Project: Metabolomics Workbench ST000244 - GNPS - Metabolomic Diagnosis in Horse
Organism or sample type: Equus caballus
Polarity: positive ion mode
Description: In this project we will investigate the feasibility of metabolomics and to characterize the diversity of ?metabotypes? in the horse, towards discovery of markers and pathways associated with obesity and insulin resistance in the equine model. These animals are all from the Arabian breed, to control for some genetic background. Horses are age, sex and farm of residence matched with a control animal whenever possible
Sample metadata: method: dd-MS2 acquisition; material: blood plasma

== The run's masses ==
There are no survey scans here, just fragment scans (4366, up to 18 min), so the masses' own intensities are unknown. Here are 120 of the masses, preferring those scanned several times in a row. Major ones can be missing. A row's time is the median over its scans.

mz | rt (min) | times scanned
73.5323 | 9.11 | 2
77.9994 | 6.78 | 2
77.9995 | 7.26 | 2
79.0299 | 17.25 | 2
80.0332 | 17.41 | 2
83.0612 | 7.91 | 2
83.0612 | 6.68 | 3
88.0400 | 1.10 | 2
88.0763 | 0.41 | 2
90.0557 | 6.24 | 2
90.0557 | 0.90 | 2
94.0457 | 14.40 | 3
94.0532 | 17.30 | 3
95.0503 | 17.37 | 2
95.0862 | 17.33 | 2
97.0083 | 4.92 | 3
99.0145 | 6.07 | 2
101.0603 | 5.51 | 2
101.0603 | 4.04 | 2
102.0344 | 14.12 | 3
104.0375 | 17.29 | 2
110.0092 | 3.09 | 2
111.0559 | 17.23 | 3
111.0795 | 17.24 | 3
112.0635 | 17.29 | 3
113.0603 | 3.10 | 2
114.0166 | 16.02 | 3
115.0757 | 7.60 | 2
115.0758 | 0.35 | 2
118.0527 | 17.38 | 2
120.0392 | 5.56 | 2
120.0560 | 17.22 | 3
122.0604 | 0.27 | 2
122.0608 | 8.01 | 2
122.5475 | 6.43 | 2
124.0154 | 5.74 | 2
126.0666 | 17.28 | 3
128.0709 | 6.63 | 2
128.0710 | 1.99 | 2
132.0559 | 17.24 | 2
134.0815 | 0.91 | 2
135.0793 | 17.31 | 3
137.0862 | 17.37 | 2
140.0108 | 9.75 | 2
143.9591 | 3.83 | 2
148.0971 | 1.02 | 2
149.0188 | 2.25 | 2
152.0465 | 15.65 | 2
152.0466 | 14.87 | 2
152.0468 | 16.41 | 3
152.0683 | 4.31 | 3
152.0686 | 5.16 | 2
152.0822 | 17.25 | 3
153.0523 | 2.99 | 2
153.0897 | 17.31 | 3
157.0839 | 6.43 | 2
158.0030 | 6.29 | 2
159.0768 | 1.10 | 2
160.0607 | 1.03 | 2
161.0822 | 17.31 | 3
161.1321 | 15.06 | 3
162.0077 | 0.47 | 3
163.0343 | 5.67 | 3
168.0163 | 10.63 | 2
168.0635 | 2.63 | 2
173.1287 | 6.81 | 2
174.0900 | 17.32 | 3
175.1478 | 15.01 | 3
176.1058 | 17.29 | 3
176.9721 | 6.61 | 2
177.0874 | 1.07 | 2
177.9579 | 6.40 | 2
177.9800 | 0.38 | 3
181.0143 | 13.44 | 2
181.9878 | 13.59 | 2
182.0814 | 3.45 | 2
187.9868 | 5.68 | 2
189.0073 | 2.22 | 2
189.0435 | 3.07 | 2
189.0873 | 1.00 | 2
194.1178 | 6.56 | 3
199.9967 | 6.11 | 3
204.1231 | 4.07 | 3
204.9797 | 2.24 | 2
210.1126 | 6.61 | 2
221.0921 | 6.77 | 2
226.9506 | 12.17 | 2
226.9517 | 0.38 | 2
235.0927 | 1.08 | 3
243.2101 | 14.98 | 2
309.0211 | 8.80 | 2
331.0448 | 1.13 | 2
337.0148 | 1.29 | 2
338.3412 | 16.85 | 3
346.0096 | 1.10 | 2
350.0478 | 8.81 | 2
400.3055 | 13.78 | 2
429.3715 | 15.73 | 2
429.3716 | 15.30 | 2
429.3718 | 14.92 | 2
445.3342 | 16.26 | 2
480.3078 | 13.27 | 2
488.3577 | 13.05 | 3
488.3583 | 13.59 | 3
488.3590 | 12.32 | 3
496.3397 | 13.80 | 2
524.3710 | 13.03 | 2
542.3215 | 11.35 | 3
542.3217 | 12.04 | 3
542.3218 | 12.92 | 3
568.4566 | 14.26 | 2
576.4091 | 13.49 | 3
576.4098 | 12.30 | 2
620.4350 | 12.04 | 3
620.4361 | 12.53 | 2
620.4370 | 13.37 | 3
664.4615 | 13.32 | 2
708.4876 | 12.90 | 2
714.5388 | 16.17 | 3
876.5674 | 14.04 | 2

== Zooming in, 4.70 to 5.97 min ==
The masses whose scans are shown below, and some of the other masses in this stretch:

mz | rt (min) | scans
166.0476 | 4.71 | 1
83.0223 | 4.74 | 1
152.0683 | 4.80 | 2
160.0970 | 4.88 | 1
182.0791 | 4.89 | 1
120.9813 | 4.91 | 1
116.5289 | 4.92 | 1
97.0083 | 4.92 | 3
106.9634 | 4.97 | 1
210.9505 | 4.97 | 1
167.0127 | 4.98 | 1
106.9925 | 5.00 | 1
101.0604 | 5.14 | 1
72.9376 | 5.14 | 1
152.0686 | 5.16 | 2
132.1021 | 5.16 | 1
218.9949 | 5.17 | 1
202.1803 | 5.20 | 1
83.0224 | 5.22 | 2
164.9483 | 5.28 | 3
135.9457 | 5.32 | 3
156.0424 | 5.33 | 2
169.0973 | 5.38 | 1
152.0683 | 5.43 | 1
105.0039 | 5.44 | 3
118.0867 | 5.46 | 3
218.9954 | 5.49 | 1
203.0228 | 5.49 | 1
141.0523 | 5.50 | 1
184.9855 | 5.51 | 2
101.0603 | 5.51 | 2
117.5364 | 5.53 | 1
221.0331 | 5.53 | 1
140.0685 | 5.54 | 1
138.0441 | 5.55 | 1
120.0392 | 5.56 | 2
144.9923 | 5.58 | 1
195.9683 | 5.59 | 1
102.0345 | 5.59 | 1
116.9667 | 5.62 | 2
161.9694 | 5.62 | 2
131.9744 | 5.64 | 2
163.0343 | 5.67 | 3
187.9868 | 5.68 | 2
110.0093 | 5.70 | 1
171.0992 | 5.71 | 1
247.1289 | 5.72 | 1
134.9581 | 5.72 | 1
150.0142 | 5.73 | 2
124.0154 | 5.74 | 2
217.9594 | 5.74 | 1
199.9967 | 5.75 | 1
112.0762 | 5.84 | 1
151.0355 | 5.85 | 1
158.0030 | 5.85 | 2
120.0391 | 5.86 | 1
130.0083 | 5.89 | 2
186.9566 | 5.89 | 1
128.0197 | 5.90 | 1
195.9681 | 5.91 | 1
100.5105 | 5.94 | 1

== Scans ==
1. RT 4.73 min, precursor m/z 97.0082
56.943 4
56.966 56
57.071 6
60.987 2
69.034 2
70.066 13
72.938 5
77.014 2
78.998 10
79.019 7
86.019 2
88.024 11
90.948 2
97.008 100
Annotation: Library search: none. Formula: undetermined. Precursor loses H2O to 78.998.

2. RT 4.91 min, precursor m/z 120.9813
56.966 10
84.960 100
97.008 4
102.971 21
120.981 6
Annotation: Likely inorganic or metal-containing ion. Estimated probability 0.80.

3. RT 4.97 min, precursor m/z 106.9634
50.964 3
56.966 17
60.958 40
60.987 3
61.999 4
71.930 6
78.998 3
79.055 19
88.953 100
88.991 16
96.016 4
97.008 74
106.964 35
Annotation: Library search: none. Formula: undetermined. Precursor loses H2O to 88.953, CH2O2 to 60.958.

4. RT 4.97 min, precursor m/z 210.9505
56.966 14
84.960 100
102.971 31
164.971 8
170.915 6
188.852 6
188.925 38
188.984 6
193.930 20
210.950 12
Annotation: Likely inorganic or metal-containing ion. Estimated probability 0.80.

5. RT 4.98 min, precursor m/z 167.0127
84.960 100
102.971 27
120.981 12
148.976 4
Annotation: Likely inorganic or metal-containing ion. Estimated probability 0.80.

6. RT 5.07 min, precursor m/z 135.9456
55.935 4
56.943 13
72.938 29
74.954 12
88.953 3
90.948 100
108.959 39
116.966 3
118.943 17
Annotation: Likely inorganic or metal-containing ion. Estimated probability 0.80.

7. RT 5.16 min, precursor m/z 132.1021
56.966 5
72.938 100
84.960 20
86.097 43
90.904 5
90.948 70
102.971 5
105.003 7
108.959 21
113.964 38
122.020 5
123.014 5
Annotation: The ion is C6H14NO2+. Some main peaks are unassigned, so the spectrum may be mixed.

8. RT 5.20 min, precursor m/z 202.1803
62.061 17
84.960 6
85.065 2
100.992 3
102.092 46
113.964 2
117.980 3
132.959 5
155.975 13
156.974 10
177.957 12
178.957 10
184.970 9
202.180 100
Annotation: Likely 4-Hydroxy-1-(2-hydroxyethyl)-2,2,6,6-tetramethylpiperidine, CC1(C)CC(O)CC(C)(C)N1CCO (C11H23NO2, [M+H]+).

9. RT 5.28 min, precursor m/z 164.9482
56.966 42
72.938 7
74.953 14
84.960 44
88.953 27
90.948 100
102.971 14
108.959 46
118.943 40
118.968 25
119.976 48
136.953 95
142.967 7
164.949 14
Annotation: Likely inorganic or metal-containing ion. Estimated probability 0.80.

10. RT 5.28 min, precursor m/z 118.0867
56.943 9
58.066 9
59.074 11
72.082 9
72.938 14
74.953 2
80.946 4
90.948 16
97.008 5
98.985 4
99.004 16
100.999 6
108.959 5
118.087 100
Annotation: The ion is C5H12NO2+.

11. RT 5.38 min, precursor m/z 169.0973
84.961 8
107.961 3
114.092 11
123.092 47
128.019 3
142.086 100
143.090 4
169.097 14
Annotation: Likely formula C8H12N2O2 ([M+H]+, ion C8H13N2O2+). Estimated probability 0.99.
Structure candidates for C8H12N2O2 [M+H]+, most likely first:
  0.16 1-(cyanomethyl)piperidine-2-carboxylic acid, N#CCN1CCCCC1C(=O)O
  0.05 1-(1-cyanoethyl)pyrrolidine-2-carboxylic acid, CC(C#N)N1CCCC1C(=O)O
  0.79 something else
Peaks:
  114.092 C6H12NO+ (loss of C2HNO)
  123.092 C7H11N2+ (loss of CH2O2)
  142.086 C7H12NO2+ (loss of HCN)
  169.097 C8H13N2O2+ (precursor)

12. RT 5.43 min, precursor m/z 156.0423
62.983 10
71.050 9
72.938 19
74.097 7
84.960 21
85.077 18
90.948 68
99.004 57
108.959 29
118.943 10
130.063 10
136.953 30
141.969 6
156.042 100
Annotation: The ion is C5H11KNO2+. This ion alone may not settle the call. Some main peaks are unassigned, so the spectrum may be mixed.

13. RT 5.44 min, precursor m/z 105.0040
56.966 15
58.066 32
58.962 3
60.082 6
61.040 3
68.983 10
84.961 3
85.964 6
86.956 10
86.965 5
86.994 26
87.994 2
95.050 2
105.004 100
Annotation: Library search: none. Formula: undetermined. Precursor loses H2O to 86.994, 2 H2O to 68.983.

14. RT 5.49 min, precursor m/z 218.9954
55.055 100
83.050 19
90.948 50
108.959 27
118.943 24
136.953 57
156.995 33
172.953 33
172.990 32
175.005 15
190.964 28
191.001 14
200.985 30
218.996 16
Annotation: Likely inorganic or metal-containing ion. Estimated probability 0.80.

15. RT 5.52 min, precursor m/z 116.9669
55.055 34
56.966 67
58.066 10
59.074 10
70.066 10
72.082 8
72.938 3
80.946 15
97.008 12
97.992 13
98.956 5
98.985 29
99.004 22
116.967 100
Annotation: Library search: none. Formula: undetermined. Precursor loses 2 H2O to 80.946.

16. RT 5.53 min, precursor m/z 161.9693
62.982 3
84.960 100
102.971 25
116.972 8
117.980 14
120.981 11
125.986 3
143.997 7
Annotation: Likely inorganic or metal-containing ion. Estimated probability 0.80.

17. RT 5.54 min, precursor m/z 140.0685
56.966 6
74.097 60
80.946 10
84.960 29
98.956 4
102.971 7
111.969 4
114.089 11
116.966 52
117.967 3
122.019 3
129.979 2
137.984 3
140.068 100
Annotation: Tentative composition C5H11NNaO2+. This ion alone may not settle the call. Some main peaks are unassigned, so the spectrum may be mixed.

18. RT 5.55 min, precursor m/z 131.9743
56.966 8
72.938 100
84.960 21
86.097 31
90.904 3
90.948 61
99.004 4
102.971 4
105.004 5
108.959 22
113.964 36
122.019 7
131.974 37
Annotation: Likely inorganic or metal-containing ion. Estimated probability 0.80.

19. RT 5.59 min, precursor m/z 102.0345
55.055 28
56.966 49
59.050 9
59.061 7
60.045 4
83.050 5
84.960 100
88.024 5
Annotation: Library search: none. Formula: undetermined.

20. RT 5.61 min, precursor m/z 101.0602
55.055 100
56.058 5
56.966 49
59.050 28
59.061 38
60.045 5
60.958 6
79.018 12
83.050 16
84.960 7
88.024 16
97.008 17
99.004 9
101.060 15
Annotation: Likely formula C5H8O2 ([M+H]+, ion C5H9O2+). Estimated probability 0.91.
Structure candidates for C5H8O2 [M+H]+, most likely first:
  0.34 Acetylacetone, CC(=O)CC(C)=O
  0.04 Gamma-Valerolactone, CC1CCC(=O)O1
  0.04 3,3-Dimethylacrylic acid, CC(C)=CC(=O)O
  0.04 Glutaraldehyde, O=CCCCC=O
  0.03 Tiglic acid, CC=C(C)C(=O)O
  0.51 something else
Peaks:
  55.055 C4H7+ (loss of CH2O2)
  59.050 C3H7O+ (loss of C2H2O)
  83.050 C5H7O+ (loss of H2O)
  101.060 C5H9O2+ (precursor)

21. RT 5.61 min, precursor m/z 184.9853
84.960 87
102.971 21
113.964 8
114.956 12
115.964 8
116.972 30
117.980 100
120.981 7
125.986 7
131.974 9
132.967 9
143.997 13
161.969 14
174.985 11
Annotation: Likely inorganic or metal-containing ion. Estimated probability 0.80.

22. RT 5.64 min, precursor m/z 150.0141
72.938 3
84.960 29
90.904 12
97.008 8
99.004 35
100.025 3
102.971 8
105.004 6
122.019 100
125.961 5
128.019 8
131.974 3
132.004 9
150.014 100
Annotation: Likely inorganic or metal-containing ion. Estimated probability 0.80.

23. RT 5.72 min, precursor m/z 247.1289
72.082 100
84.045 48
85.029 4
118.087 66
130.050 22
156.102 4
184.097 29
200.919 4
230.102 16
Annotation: Likely gamma-glutamylvaline, CC(C)C(NC(=O)CCC(N)C(=O)O)C(=O)O (C10H18N2O5, [M+H]+). Estimated probability 0.71.
Structure candidates for C10H18N2O5 [M+H]+, most likely first:
  0.71 gamma-glutamylvaline, CC(C)C(NC(=O)CCC(N)C(=O)O)C(=O)O
  0.04 2-amino-5-[[(1S)-1-carboxybutyl]amino]-5-oxopentanoic acid, CCCC(NC(=O)CCC(N)C(=O)O)C(=O)O
  0.25 something else
Peaks:
  72.082 C4H10N+ valine immonium
  84.045 C4H6NO+
  85.029 C4H5O2+
  118.087 C5H12NO2+ from *NC(C(=O)O)C(C)C
  130.050 C5H8NO3+ from *C(=O)CCC(N)C(=O)O
  184.097 C9H14NO3+ (loss of CH5NO2)
  230.102 C10H16NO5+ (loss of NH3)

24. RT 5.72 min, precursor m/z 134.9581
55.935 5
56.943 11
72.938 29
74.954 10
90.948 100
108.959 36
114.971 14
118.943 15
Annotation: Likely inorganic or metal-containing ion. Estimated probability 0.80.

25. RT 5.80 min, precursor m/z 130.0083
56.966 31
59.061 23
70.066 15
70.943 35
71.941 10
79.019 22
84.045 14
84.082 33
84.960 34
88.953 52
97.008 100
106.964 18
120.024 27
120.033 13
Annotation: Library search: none. Formula: undetermined.

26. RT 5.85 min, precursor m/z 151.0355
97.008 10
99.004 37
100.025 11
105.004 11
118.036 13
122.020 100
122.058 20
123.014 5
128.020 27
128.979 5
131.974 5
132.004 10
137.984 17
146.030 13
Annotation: Probably not a sample metabolite as such: magnesium adduct ion, MgC5H7N2O2+. Estimated probability 0.52.

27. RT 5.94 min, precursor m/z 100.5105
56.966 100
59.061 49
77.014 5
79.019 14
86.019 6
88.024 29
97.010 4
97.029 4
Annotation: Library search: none. Formula: undetermined.

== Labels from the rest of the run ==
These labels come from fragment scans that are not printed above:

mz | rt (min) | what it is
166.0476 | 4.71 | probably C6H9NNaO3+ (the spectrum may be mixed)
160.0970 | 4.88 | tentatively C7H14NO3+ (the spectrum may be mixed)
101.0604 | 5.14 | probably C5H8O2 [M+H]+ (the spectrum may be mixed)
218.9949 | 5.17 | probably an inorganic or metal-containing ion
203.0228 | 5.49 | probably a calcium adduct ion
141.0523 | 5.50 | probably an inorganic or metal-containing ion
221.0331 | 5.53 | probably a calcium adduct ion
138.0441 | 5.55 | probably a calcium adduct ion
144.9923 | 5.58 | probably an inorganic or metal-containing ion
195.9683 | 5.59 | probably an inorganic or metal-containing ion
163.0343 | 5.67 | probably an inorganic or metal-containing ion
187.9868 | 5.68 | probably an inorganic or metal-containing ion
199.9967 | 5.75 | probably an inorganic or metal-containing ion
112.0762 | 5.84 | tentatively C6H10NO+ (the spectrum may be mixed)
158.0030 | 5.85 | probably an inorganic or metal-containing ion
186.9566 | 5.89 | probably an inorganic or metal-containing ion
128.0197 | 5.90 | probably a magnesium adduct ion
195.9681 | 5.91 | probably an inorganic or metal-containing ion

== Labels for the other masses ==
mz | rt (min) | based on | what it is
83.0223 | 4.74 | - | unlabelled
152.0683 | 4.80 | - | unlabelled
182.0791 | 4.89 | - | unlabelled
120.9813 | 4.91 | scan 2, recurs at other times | probably an inorganic or metal-containing ion (perhaps background, or a peak's tail)
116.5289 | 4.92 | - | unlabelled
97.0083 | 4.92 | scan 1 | unlabelled
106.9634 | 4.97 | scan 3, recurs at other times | unlabelled (perhaps background, or a peak's tail)
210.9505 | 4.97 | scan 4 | probably an inorganic or metal-containing ion
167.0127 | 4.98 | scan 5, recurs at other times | probably an inorganic or metal-containing ion (perhaps background, or a peak's tail)
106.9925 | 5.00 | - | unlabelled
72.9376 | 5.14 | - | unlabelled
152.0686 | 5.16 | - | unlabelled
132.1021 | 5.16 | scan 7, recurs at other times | probably C6H14NO2+ (the spectrum may be mixed) (perhaps background, or a peak's tail)
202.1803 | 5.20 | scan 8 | likely 4-Hydroxy-1-(2-hydroxyethyl)-2,2,6,6-tetramethylpiperidine, C11H23NO2 [M+H]+, usually a lab contaminant
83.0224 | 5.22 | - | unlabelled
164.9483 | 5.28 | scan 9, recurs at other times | probably an inorganic or metal-containing ion (perhaps background, or a peak's tail)
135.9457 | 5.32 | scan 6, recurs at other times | probably an inorganic or metal-containing ion (perhaps background, or a peak's tail)
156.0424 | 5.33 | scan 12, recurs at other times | probably C5H11KNO2+ (the spectrum may be mixed) (perhaps background, or a peak's tail)
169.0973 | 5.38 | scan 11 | probably C8H12N2O2 [M+H]+
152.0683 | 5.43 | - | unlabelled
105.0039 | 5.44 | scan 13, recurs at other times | unlabelled (perhaps background, or a peak's tail)
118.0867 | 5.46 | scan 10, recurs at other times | probably C5H12NO2+ (perhaps background, or a peak's tail)
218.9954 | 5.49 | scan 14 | probably an inorganic or metal-containing ion
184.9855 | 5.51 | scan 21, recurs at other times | probably an inorganic or metal-containing ion (perhaps background, or a peak's tail)
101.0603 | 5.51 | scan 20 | probably C5H8O2 [M+H]+
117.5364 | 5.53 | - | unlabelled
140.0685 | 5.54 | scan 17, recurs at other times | tentatively C5H11NNaO2+ (the spectrum may be mixed) (perhaps background, or a peak's tail)
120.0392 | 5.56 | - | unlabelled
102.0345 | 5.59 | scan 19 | unlabelled
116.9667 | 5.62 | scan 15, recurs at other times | unlabelled (perhaps background, or a peak's tail)
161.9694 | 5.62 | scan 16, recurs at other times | probably an inorganic or metal-containing ion (perhaps background, or a peak's tail)
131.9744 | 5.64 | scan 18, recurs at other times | probably an inorganic or metal-containing ion (perhaps background, or a peak's tail)
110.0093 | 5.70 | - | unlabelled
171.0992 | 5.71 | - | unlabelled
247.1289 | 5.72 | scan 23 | likely gamma-glutamylvaline, C10H18N2O5 [M+H]+
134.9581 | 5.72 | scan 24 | probably an inorganic or metal-containing ion
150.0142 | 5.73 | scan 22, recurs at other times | probably an inorganic or metal-containing ion (perhaps background, or a peak's tail)
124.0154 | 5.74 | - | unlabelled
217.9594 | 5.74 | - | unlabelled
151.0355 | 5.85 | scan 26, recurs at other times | probably a magnesium adduct ion (perhaps background, or a peak's tail)
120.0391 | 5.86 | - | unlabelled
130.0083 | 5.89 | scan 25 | unlabelled
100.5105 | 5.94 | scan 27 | unlabelled